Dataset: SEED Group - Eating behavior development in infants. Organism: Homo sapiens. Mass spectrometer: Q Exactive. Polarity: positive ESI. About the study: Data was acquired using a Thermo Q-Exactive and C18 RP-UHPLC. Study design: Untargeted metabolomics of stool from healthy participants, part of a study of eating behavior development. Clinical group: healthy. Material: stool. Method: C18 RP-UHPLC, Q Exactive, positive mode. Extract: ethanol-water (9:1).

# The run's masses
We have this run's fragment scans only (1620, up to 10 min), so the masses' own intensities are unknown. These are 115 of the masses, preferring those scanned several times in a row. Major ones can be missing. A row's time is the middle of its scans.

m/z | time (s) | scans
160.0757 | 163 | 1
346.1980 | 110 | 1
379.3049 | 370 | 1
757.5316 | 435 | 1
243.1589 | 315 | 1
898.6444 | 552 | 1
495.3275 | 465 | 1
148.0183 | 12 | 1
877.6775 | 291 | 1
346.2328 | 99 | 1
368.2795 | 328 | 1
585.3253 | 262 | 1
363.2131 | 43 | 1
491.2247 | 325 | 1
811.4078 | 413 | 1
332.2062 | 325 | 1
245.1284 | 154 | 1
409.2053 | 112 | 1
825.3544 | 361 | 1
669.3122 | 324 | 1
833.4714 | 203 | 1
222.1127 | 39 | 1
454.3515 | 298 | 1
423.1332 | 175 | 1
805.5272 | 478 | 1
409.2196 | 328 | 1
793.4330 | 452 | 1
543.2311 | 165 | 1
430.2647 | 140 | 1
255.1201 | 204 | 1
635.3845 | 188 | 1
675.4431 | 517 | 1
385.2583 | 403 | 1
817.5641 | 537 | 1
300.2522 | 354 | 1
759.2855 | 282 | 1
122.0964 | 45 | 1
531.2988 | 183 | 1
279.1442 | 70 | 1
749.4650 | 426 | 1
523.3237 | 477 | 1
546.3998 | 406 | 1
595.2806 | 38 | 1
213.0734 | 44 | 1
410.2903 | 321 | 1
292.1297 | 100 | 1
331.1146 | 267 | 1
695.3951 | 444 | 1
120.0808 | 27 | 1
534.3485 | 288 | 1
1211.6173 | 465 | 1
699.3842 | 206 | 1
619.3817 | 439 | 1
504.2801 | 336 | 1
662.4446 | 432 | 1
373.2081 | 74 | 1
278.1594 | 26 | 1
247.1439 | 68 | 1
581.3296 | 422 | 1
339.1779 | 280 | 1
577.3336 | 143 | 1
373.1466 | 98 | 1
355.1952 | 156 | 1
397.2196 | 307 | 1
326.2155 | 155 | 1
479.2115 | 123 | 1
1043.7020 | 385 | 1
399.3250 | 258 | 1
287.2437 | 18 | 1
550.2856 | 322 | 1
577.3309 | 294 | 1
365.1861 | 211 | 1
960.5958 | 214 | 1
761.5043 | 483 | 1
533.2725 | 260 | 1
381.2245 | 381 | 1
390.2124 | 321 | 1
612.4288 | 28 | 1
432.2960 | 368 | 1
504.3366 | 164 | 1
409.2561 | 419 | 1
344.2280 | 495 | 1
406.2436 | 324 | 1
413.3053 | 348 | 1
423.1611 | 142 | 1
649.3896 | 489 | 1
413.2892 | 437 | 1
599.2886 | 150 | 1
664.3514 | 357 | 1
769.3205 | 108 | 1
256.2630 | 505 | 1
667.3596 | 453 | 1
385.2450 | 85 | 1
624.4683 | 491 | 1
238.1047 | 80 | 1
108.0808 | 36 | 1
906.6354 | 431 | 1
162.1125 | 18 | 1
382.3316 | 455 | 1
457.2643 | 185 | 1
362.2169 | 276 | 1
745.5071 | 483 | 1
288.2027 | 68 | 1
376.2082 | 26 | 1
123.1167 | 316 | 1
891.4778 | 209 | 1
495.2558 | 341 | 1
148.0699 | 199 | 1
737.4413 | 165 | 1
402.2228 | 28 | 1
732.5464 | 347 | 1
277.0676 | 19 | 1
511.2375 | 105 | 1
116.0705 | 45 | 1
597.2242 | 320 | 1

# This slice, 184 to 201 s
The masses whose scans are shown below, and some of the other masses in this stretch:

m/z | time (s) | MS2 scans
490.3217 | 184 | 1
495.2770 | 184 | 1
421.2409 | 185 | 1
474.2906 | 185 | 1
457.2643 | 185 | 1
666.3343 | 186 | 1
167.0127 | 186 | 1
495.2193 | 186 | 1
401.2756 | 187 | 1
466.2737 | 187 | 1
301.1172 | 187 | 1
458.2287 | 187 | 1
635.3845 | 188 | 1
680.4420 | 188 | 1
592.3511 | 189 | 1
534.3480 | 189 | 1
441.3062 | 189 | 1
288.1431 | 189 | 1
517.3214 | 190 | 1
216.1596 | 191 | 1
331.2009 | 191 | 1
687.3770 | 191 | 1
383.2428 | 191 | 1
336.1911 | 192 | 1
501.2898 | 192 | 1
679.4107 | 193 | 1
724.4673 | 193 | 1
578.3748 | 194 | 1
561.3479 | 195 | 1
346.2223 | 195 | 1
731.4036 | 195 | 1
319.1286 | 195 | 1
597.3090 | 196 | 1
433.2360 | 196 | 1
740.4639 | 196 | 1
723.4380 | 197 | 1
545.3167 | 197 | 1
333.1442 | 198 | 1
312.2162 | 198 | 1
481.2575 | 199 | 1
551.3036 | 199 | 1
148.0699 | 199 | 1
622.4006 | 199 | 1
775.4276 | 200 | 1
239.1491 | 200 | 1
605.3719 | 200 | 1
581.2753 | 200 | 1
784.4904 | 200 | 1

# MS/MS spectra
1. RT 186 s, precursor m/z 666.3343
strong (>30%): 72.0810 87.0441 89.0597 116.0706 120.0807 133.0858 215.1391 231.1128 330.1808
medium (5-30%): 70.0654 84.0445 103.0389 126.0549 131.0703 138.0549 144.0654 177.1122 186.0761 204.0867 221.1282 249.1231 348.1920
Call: Ion C31H48N5O11+, likely [M+H]+ of C31H47N5O11; structure open. Class: Carboxylic acids and derivatives.
Chance of each structure for C31H47N5O11 [M+H]+: CC(=O)NC1C(OC(C)C(NC(=O)C(N)Cc2ccccc2)C(=O)NC(C(=O)N2CCCC2C(=O)O)C(C)C)OC(CO)C(O)C1O (in silico) 22% | something else 78%
Annotated peaks: 70.0654 C4H8N+ | 72.0810 C4H10N+ | 84.0445 C4H6NO+ | 87.0441 C4H7O2+ | 89.0597 C4H9O2+ | 103.0389 C4H7O3+ | 116.0706 C5H10NO2+ | 120.0807 C8H10N+ | 126.0549 C6H8NO2+ | 131.0703 C6H11O3+ | 138.0549 C7H8NO2+ | 144.0654 C6H10NO3+ | 177.1122 C8H17O4+ | 186.0761 C8H12NO4+ | 204.0867 C8H14NO5+ | 215.1391 C10H19N2O3+ | 221.1282 C12H17N2O2+ | 231.1128 C13H15N2O2+ | 249.1231 C13H17N2O3+ | 330.1808 C18H24N3O3+ | 348.1920 C18H26N3O4+

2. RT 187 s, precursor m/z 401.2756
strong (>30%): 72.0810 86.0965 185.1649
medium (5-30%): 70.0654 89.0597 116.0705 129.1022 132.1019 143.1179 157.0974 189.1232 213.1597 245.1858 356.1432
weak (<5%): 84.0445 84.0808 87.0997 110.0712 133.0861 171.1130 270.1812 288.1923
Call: Ion C19H37N4O5+, likely [M+H]+ of C19H36N4O5; structure open. Class: Polypeptides.
Annotated peaks: 70.0654 C4H8N+ | 72.0810 C4H10N+ | 86.0965 C5H12N+ | 116.0705 C5H10NO2+ | 129.1022 C6H13N2O+ | 132.1019 C6H14NO2+ | 143.1179 C7H15N2O+ | 157.0974 C7H13N2O2+ | 185.1649 C10H21N2O+ | 189.1232 C8H17N2O3+ | 213.1597 C11H21N2O2+ | 245.1858 C12H25N2O3+ | 270.1812 C13H24N3O3+

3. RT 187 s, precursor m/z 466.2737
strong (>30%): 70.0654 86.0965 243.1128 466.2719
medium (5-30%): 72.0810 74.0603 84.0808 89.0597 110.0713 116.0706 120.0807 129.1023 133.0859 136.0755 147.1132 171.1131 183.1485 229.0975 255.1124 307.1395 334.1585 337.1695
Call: Candidate ion formulas, none certain: C24H40N3O4S+ 0.46. Fragments with one fitting formula: 171.1131 C8H15N2O2+, 147.1132 C6H15N2O2+, 129.1023 C6H13N2O+, 120.0807 C8H10N+, 116.0706 C5H10NO2+, 110.0713 C5H8N3+, 89.0597 C4H9O2+, 86.0965 C5H12N+, 84.0808 C5H10N+, 74.0603 C3H8NO+, 72.0810 C4H10N+, 70.0654 C4H8N+. Commonly read as 120.0807 (phenylalanine immonium), 89.0597 (polyethylene glycol unit), 86.0965 (leucine or isoleucine immonium), though other structures fit.

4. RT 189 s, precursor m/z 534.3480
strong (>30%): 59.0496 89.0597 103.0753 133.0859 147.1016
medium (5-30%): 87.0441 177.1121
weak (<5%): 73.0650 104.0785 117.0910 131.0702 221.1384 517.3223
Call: Likely COCCOCCOCCOCCOCCOCCOCCOCCOCCOCCOCCO (C23H48O12, [M+NH4]+). Class: Organooxygen compounds.
Chance of each structure for C23H48O12 [M+NH4]+: COCCOCCOCCOCCOCCOCCOCCOCCOCCOCCOCCO 72% | something else 28%
Annotated peaks: 59.0496 C3H7O+ | 87.0441 C4H7O2+ | 89.0597 C4H9O2+ | 103.0753 C5H11O2+ (*CCOCCOC) | 147.1016 C7H15O3+ (*CCOCCOCCOC) | 177.1121 C8H17O4+

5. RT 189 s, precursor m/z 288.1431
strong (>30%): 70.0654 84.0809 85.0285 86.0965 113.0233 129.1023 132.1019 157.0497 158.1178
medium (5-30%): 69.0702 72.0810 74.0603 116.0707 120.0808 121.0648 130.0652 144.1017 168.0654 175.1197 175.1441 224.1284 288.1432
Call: Ion C13H22NO6+, likely [M+H]+ of C13H21NO6; structure open. A better scan would help confirm this.
Annotated peaks: 69.0702 C5H9+ | 70.0654 C4H8N+ | 72.0810 C4H10N+ | 74.0603 C3H8NO+ | 84.0809 C5H10N+ | 85.0285 C4H5O2+ | 86.0965 C5H12N+ | 113.0233 C5H5O3+ | 116.0707 C5H10NO2+ | 120.0808 C8H10N+ | 121.0648 C8H9O+ | 130.0652 C9H8N+ | 132.1019 C6H14NO2+ | 144.1017 C7H14NO2+ | 157.0497 C7H9O4+ | 158.1178 C8H16NO2+ | 168.0654 C8H10NO3+ | 224.1284 C12H18NO3+ (CH2O2 + H2O lost) | 288.1432 precursor

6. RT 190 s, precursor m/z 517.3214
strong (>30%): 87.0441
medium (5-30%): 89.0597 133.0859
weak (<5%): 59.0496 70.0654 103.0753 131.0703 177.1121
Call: Comes out with scan 4, and together they fit one molecule, C23H48O12, as [M+NH4]+ there and [M+H]+ here. So this ion is probably C23H49O12+.
Annotated peaks: 87.0441 C4H7O2+ | 89.0597 C4H9O2+

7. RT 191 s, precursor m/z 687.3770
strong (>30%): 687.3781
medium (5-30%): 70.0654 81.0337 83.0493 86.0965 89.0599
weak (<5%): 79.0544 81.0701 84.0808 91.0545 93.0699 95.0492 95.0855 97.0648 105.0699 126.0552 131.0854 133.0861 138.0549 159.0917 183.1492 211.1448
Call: Fragments with one fitting formula: 159.0917 C10H11N2+, 138.0549 C7H8NO2+, 131.0854 C10H11+, 126.0552 C6H8NO2+, 105.0699 C8H9+, 97.0648 C6H9O+, 95.0855 C7H11+, 95.0492 C6H7O+, 93.0699 C7H9+, 91.0545 C7H7+, 89.0599 C4H9O2+, 86.0965 C5H12N+, 84.0808 C5H10N+, 83.0493 C5H7O+, 81.0701 C6H9+, 81.0337 C5H5O+, 79.0544 C6H7+, 70.0654 C4H8N+. Commonly read as 91.0545 (benzyl or tropylium), 89.0599 (polyethylene glycol unit), 86.0965 (leucine or isoleucine immonium), though other structures fit.

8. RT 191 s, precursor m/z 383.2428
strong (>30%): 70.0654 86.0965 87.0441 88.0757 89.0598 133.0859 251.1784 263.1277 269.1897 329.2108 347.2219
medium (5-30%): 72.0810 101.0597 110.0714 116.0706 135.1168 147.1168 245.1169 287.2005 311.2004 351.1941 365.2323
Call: Losses from the precursor: H2O to 365.2323, 2 H2O to 347.2219, 3 H2O to 329.2108. Fragments with one fitting formula: 147.1168 C11H15+, 135.1168 C10H15+, 116.0706 C5H10NO2+, 110.0714 C5H8N3+, 101.0597 C5H9O2+, 89.0598 C4H9O2+, 88.0757 C4H10NO+, 87.0441 C4H7O2+, 86.0965 C5H12N+, 72.0810 C4H10N+, 70.0654 C4H8N+. Commonly read as 110.0714 (histidine immonium), 89.0598 (polyethylene glycol unit), 86.0965 (leucine or isoleucine immonium), though other structures fit.

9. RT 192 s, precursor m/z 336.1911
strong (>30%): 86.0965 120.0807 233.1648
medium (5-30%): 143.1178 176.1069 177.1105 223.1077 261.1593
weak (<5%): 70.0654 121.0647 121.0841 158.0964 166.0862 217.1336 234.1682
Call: [M+H]+ of C17H25N3O4; a weak lead is Leu-Phe-Gly, CC(C)CC(N)C(=O)NC(Cc1ccccc1)C(=O)NCC(=O)O or something close to it.
Chance of each structure for C17H25N3O4 [M+H]+: Leu-Phe-Gly, CC(C)CC(N)C(=O)NC(Cc1ccccc1)C(=O)NCC(=O)O 31% | Ile-Phe-Gly, CCC(C)C(N)C(=O)NC(Cc1ccccc1)C(=O)NCC(=O)O 7% | something else 62%
Annotated peaks: 86.0965 C5H12N+ | 120.0807 C8H10N+ | 121.0647 C8H9O+ | 143.1178 C7H15N2O+ | 176.1069 C11H14NO+ | 223.1077 C11H15N2O3+ | 233.1648 C14H21N2O+ | 261.1593 C15H21N2O2+ (C2H5NO2 lost)

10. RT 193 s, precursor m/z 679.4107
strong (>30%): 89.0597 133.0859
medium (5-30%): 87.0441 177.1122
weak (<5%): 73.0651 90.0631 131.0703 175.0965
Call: Likely HO-PEG15-OH, OCCOCCOCCOCCOCCOCCOCCOCCOCCOCCOCCOCCOCCOCCOCCO (C30H62O16, [M+H]+). Class: Organooxygen compounds.
Chance of each structure for C30H62O16 [M+H]+: HO-PEG15-OH, OCCOCCOCCOCCOCCOCCOCCOCCOCCOCCOCCOCCOCCOCCOCCO 86% | something else 14%
Annotated peaks: 87.0441 C4H7O2+ | 89.0597 C4H9O2+ (*CCOCCO) | 131.0703 C6H11O3+ | 177.1122 C8H17O4+ (*CCOCCOCCOCCO)

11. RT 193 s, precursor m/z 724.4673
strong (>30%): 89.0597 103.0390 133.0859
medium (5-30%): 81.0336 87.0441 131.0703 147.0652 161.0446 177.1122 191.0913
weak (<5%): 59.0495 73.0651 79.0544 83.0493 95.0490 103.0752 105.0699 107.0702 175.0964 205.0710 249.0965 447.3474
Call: Tentative composition C32H70NO16+. Class: Organooxygen compounds.
Annotated peaks: 79.0544 C6H7+ | 81.0336 C5H5O+ | 83.0493 C5H7O+ | 87.0441 C4H7O2+ | 89.0597 C4H9O2+ | 103.0390 C4H7O3+ | 131.0703 C6H11O3+ | 147.0652 C6H11O4+ | 161.0446 C6H9O5+ | 177.1122 C8H17O4+ | 191.0913 C8H15O5+ | 205.0710 C8H13O6+

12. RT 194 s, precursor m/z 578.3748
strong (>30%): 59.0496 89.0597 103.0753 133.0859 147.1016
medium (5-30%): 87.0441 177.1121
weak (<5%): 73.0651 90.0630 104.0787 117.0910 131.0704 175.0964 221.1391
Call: Likely COCCOCCOCCOCCOCCOCCOCCOCCOCCOCCOCCOCCO (C25H52O13, [M+NH4]+).
Chance of each structure for C25H52O13 [M+NH4]+: COCCOCCOCCOCCOCCOCCOCCOCCOCCOCCOCCOCCO 73% | something else 27%
Annotated peaks: 59.0496 C3H7O+ | 73.0651 C4H9O+ | 87.0441 C4H7O2+ | 89.0597 C4H9O2+ | 103.0753 C5H11O2+ (*CCOCCOC) | 117.0910 C6H13O2+ | 147.1016 C7H15O3+ (*CCOCCOCCOC) | 177.1121 C8H17O4+

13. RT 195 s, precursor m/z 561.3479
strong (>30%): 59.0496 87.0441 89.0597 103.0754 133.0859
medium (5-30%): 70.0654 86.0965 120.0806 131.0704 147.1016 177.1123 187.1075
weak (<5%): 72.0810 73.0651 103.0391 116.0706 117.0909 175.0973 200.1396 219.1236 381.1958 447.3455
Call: Appears at about the same time as scan 12, and together they fit one molecule, C25H52O13, as [M+NH4]+ there and [M+H]+ here. Going by this scan only: Candidate ion formulas, none certain: C26H49N4O9+ 0.11. Fragments with one fitting formula: 147.1016 C7H15O3+, 131.0704 C6H11O3+, 120.0806 C8H10N+, 103.0754 C5H11O2+, 89.0597 C4H9O2+, 87.0441 C4H7O2+, 86.0965 C5H12N+, 70.0654 C4H8N+, 59.0496 C3H7O+. Commonly read as 89.0597 (polyethylene glycol unit), though other structures fit.

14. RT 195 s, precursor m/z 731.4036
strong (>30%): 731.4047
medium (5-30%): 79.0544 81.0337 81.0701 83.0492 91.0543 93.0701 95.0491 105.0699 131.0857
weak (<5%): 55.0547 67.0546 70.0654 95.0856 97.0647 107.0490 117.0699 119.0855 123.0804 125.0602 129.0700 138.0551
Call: Fragments with one fitting formula: 138.0551 C7H8NO2+, 131.0857 C10H11+, 129.0700 C10H9+, 125.0602 C7H9O2+, 123.0804 C8H11O+, 119.0855 C9H11+, 117.0699 C9H9+, 107.0490 C7H7O+, 105.0699 C8H9+, 97.0647 C6H9O+, 95.0856 C7H11+, 95.0491 C6H7O+, 93.0701 C7H9+, 91.0543 C7H7+, 83.0492 C5H7O+, 81.0701 C6H9+, 81.0337 C5H5O+, 79.0544 C6H7+, 70.0654 C4H8N+, 67.0546 C5H7+, 55.0547 C4H7+. Commonly read as 91.0543 (benzyl or tropylium), 70.0654 (proline immonium), though other structures fit.

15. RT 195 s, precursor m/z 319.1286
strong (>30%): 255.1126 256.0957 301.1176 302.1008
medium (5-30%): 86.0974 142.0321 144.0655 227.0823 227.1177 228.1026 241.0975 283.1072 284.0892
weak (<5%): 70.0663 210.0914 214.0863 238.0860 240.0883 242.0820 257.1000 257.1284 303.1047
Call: Ion C16H19N2O5+, likely [M+H]+ of C16H18N2O5; structure open.
Chance of each structure for C16H18N2O5 [M+H]+: C=CC1=C(C)C(=O)NC1=CC1(O)NC(=O)C(CCC(=O)O)=C1C 16% | C=CC1=C(C)C(=O)NC1(O)C=C1NC(=O)C(CCC(=O)O)=C1C 15% | C=CC1=C(C)C(O)(C=C2NC(=O)C(CCC(=O)O)=C2C)NC1=O 12% | C=CC1=C(C)C(=CC2(O)NC(=O)C(CCC(=O)O)=C2C)NC1=O 12% | something else 45%
Annotated peaks: 144.0655 C6H10NO3+ | 214.0863 C13H12NO2+ | 227.0823 C13H11N2O2+ (C3H8O3 lost) | 227.1177 C14H15N2O+ (C2H4O4 lost) | 228.1026 C14H14NO2+ (C2H5NO3 lost) | 241.0975 C14H13N2O2+ (C2H6O3 lost) | 255.1126 C15H15N2O2+ (CH2O2 + H2O lost) | 256.0957 C15H14NO3+ (CH5NO2 lost) | 257.1284 C15H17N2O2+ (CH2O3 lost) | 283.1072 C16H15N2O3+ (2 H2O lost) | 301.1176 C16H17N2O4+ (H2O lost)

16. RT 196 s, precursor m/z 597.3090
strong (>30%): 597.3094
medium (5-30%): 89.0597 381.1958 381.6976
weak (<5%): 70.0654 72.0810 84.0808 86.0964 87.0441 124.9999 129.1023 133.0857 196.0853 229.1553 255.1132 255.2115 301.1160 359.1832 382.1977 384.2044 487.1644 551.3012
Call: Fragments with one fitting formula: 89.0597 C4H9O2+, 86.0964 C5H12N+, 84.0808 C5H10N+, 72.0810 C4H10N+, 70.0654 C4H8N+. Commonly read as 89.0597 (polyethylene glycol unit), 70.0654 (proline immonium), though other structures fit.

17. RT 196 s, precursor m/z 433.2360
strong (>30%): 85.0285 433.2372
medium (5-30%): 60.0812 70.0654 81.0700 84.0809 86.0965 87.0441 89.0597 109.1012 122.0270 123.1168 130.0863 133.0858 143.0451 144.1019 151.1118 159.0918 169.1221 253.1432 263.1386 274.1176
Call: Ion C20H37N2O6S+, likely [M+H]+ of C20H36N2O6S; structure open.
Chance of each structure for C20H36N2O6S [M+H]+: CCCCCC=CC(CC(=O)OC(CC(=O)[O-])C[N+](C)(C)C)SCC(N)C(=O)O (in silico) 14% | CCCCCC=CC(CC(=O)OC(CCC(=O)[O-])[N+](C)(C)C)SCC(N)C(=O)O (in silico) 3% | something else 83%
Annotated peaks: 60.0812 C3H10N+ | 70.0654 C4H8N+ | 81.0700 C6H9+ | 84.0809 C5H10N+ | 85.0285 C4H5O2+ | 86.0965 C5H12N+ | 87.0441 C4H7O2+ | 89.0597 C4H9O2+ | 109.1012 C8H13+ | 122.0270 C3H8NO2S+ | 123.1168 C9H15+ | 130.0863 C6H12NO2+ | 143.0451 C5H7N2O3+ | 144.1019 C7H14NO2+ | 151.1118 C10H15O+ | 159.0918 C10H11N2+ | 169.1221 C10H17O2+ | 253.1432 C14H21O4+ | 433.2372 precursor

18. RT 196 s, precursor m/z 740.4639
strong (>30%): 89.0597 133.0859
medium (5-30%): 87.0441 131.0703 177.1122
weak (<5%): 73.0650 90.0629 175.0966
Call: Likely HO-PEG16-OH, OCCOCCOCCOCCOCCOCCOCCOCCOCCOCCOCCOCCOCCOCCOCCOCCO (C32H66O17, [M+NH4]+).
Chance of each structure for C32H66O17 [M+NH4]+: HO-PEG16-OH, OCCOCCOCCOCCOCCOCCOCCOCCOCCOCCOCCOCCOCCOCCOCCOCCO 84% | something else 16%
Annotated peaks: 87.0441 C4H7O2+ | 89.0597 C4H9O2+ (*CCOCCO) | 131.0703 C6H11O3+ | 177.1122 C8H17O4+ (*CCOCCOCCOCCO)

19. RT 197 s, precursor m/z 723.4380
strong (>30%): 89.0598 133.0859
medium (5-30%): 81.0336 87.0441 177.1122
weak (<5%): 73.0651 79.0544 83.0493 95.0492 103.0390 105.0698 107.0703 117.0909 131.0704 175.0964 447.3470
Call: Elutes with scan 18, and together they fit one molecule, C32H66O17, as [M+NH4]+ there and [M+H]+ here. Likely HO-PEG16-OH, OCCOCCOCCOCCOCCOCCOCCOCCOCCOCCOCCOCCOCCOCCOCCOCCO (C32H66O17, [M+H]+). Class: Organooxygen compounds. A better scan would help confirm this.
Chance of each structure for C32H66O17 [M+H]+: HO-PEG16-OH, OCCOCCOCCOCCOCCOCCOCCOCCOCCOCCOCCOCCOCCOCCOCCOCCO 85% | something else 15%
Annotated peaks: 81.0336 C5H5O+ | 87.0441 C4H7O2+ | 89.0598 C4H9O2+ (*CCOCCO) | 131.0704 C6H11O3+ | 177.1122 C8H17O4+ (*CCOCCOCCOCCO)

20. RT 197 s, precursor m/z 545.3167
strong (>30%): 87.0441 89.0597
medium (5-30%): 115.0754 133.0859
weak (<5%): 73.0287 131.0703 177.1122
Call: Tentative composition C24H49O13+.
Annotated peaks: 87.0441 C4H7O2+ | 89.0597 C4H9O2+ | 115.0754 C6H11O2+

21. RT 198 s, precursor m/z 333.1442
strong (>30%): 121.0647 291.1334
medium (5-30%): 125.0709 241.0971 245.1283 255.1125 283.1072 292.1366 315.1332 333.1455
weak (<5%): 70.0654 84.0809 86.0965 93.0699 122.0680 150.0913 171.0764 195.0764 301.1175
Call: Ion C17H21N2O5+, likely [M+H]+ of C17H20N2O5; structure open.
Annotated peaks: 121.0647 C8H9O+ | 125.0709 C6H9N2O+ | 150.0913 C9H12NO+ | 171.0764 C7H11N2O3+ | 241.0971 C14H13N2O2+ (C3H8O3 lost) | 245.1283 C14H17N2O2+ (C3H4O3 lost) | 255.1125 C15H15N2O2+ (C2H6O3 lost) | 283.1072 C16H15N2O3+ | 291.1334 C15H19N2O4+ (C2H2O lost) | 301.1175 C16H17N2O4+ (CH4O lost) | 315.1332 C17H19N2O4+ (H2O lost) | 333.1455 precursor

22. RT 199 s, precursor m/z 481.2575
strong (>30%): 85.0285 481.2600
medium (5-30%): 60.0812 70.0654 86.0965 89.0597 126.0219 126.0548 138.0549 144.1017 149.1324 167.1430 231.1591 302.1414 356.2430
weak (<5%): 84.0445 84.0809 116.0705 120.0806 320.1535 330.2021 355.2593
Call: Ion C21H41N2O8S+, likely [M+H]+ of C21H40N2O8S; structure open. Class: Fatty Acyls.
Chance of each structure for C21H40N2O8S [M+H]+: C[N+](C)(C)CC(CC(=O)[O-])OC(=O)CCCCCCCCCCC(=O)NCCS(=O)(=O)O (in silico) 22% | something else 78%
Annotated peaks: 60.0812 C3H10N+ | 70.0654 C4H8N+ | 84.0445 C4H6NO+ | 84.0809 C5H10N+ | 85.0285 C4H5O2+ | 86.0965 C5H12N+ | 89.0597 C4H9O2+ | 116.0705 C5H10NO2+ | 120.0806 C8H10N+ | 126.0219 C2H8NO3S+ | 126.0548 C6H8NO2+ | 138.0549 C7H8NO2+ | 144.1017 C7H14NO2+ | 149.1324 C11H17+ | 167.1430 C11H19O+ | 231.1591 C12H23O4+ | 302.1414 C14H24NO4S+ | 320.1535 C14H26NO5S+ | 355.2593 C19H35N2O4+ | 356.2430 C19H34NO5+ | 481.2600 precursor

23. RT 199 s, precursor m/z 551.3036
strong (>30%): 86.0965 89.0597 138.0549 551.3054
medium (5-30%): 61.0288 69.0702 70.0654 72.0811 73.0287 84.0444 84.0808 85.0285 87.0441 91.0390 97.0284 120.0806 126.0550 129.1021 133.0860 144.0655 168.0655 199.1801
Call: Fragments with one fitting formula: 168.0655 C8H10NO3+, 144.0655 C6H10NO3+, 138.0549 C7H8NO2+, 129.1021 C6H13N2O+, 126.0550 C6H8NO2+, 120.0806 C8H10N+, 97.0284 C5H5O2+, 91.0390 C3H7O3+, 89.0597 C4H9O2+, 87.0441 C4H7O2+, 86.0965 C5H12N+, 85.0285 C4H5O2+, 84.0808 C5H10N+, 84.0444 C4H6NO+, 73.0287 C3H5O2+, 72.0811 C4H10N+, 70.0654 C4H8N+, 69.0702 C5H9+, 61.0288 C2H5O2+. Commonly read as 89.0597 (polyethylene glycol unit), 86.0965 (leucine or isoleucine immonium), 70.0654 (proline immonium), though other structures fit.

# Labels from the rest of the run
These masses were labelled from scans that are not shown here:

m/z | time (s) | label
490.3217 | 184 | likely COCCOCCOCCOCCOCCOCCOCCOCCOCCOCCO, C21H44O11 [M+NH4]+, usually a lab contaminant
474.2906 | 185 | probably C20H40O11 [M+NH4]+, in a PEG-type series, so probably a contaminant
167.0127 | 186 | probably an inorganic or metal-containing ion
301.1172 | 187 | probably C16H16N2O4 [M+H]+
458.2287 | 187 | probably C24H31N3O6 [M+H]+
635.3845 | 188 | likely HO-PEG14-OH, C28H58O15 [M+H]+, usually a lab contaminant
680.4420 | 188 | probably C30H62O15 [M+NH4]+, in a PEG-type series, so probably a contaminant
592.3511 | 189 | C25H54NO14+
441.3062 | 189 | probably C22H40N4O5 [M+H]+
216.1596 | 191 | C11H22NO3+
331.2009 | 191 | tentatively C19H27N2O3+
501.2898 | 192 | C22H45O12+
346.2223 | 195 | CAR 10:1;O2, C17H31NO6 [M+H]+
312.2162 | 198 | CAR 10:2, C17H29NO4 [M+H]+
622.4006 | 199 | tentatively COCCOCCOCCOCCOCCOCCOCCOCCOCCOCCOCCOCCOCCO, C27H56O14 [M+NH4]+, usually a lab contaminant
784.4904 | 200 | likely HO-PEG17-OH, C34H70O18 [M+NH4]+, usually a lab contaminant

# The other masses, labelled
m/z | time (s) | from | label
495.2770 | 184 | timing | probably [M+Na]+ of the molecule that gives 490.3217 (likely COCCOCCOCCOCCOCCOCCOCCOCCOCCOCCO), usually a lab contaminant
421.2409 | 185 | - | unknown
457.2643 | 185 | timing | probably [M+H]+ of the molecule that gives 474.2906 (C20H40O11), in a PEG-type series, so probably a contaminant
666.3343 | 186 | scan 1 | probably C31H47N5O11 [M+H]+
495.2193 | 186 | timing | probably [M+K]+ of the molecule that gives 474.2906 (C20H40O11), in a PEG-type series, so probably a contaminant
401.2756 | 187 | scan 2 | probably C19H36N4O5 [M+H]+
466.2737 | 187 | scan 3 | unknown
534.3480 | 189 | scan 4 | likely COCCOCCOCCOCCOCCOCCOCCOCCOCCOCCOCCO, C23H48O12 [M+NH4]+, usually a lab contaminant
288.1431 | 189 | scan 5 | probably C13H21NO6 [M+H]+
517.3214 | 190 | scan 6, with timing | probably [M+H]+ of the molecule that gives 534.3480 (likely COCCOCCOCCOCCOCCOCCOCCOCCOCCOCCOCCO), usually a lab contaminant
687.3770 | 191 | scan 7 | unknown
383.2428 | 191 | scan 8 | unknown
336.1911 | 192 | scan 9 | tentatively Leu-Phe-Gly or an isomer, C17H25N3O4 [M+H]+
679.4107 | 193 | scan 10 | likely HO-PEG15-OH, C30H62O16 [M+H]+, usually a lab contaminant
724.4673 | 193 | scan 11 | tentatively C32H70NO16+, in a PEG-type series, so probably a contaminant
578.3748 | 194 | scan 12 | likely COCCOCCOCCOCCOCCOCCOCCOCCOCCOCCOCCOCCO, C25H52O13 [M+NH4]+, usually a lab contaminant
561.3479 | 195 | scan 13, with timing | probably [M+H]+ of the molecule that gives 578.3748 (likely COCCOCCOCCOCCOCCOCCOCCOCCOCCOCCOCCOCCO), usually a lab contaminant
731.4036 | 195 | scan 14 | unknown
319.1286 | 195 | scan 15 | probably C16H18N2O5 [M+H]+
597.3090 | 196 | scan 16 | unknown
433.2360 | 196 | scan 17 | probably C20H36N2O6S [M+H]+
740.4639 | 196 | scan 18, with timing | probably [M+NH4]+ of the molecule that gives 723.4380 (likely HO-PEG16-OH), usually a lab contaminant
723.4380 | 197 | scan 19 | likely HO-PEG16-OH, C32H66O17 [M+H]+, usually a lab contaminant
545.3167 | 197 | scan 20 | tentatively C24H49O13+
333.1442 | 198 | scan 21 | probably C17H20N2O5 [M+H]+
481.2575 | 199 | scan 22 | probably C21H40N2O8S [M+H]+
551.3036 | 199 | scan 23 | unknown
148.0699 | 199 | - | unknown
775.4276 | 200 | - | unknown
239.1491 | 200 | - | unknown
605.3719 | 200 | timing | probably [M+H]+ of the molecule that gives 622.4006 (tentatively COCCOCCOCCOCCOCCOCCOCCOCCOCCOCCOCCOCCOCCO), usually a lab contaminant
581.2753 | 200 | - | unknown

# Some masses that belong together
- At 184 s, 2 masses probably come from one molecule, likely COCCOCCOCCOCCOCCOCCOCCOCCOCCOCCO (C21H44O11), usually a lab contaminant: 490.3217 [M+NH4]+ and 495.2770 [M+Na]+.
- At 185 s, 3 masses probably come from one molecule, C20H40O11, in a PEG-type series, so probably a contaminant: 474.2906 [M+NH4]+, 457.2643 [M+H]+ and 495.2193 [M+K]+.
- At 189 s, 2 masses probably come from one molecule, likely COCCOCCOCCOCCOCCOCCOCCOCCOCCOCCOCCO (C23H48O12), usually a lab contaminant: 534.3480 [M+NH4]+ and 517.3214 [M+H]+.
- At 194 s, 2 masses probably come from one molecule, likely COCCOCCOCCOCCOCCOCCOCCOCCOCCOCCOCCOCCO (C25H52O13), usually a lab contaminant: 578.3748 [M+NH4]+ and 561.3479 [M+H]+.
- At 197 s, 2 masses probably come from one molecule, likely HO-PEG16-OH (C32H66O17), usually a lab contaminant: 723.4380 [M+H]+ and 740.4639 [M+NH4]+.
- At 199 s, 2 masses probably come from one molecule, tentatively COCCOCCOCCOCCOCCOCCOCCOCCOCCOCCOCCOCCOCCO (C27H56O14), usually a lab contaminant: 622.4006 [M+NH4]+ and 605.3719 [M+H]+.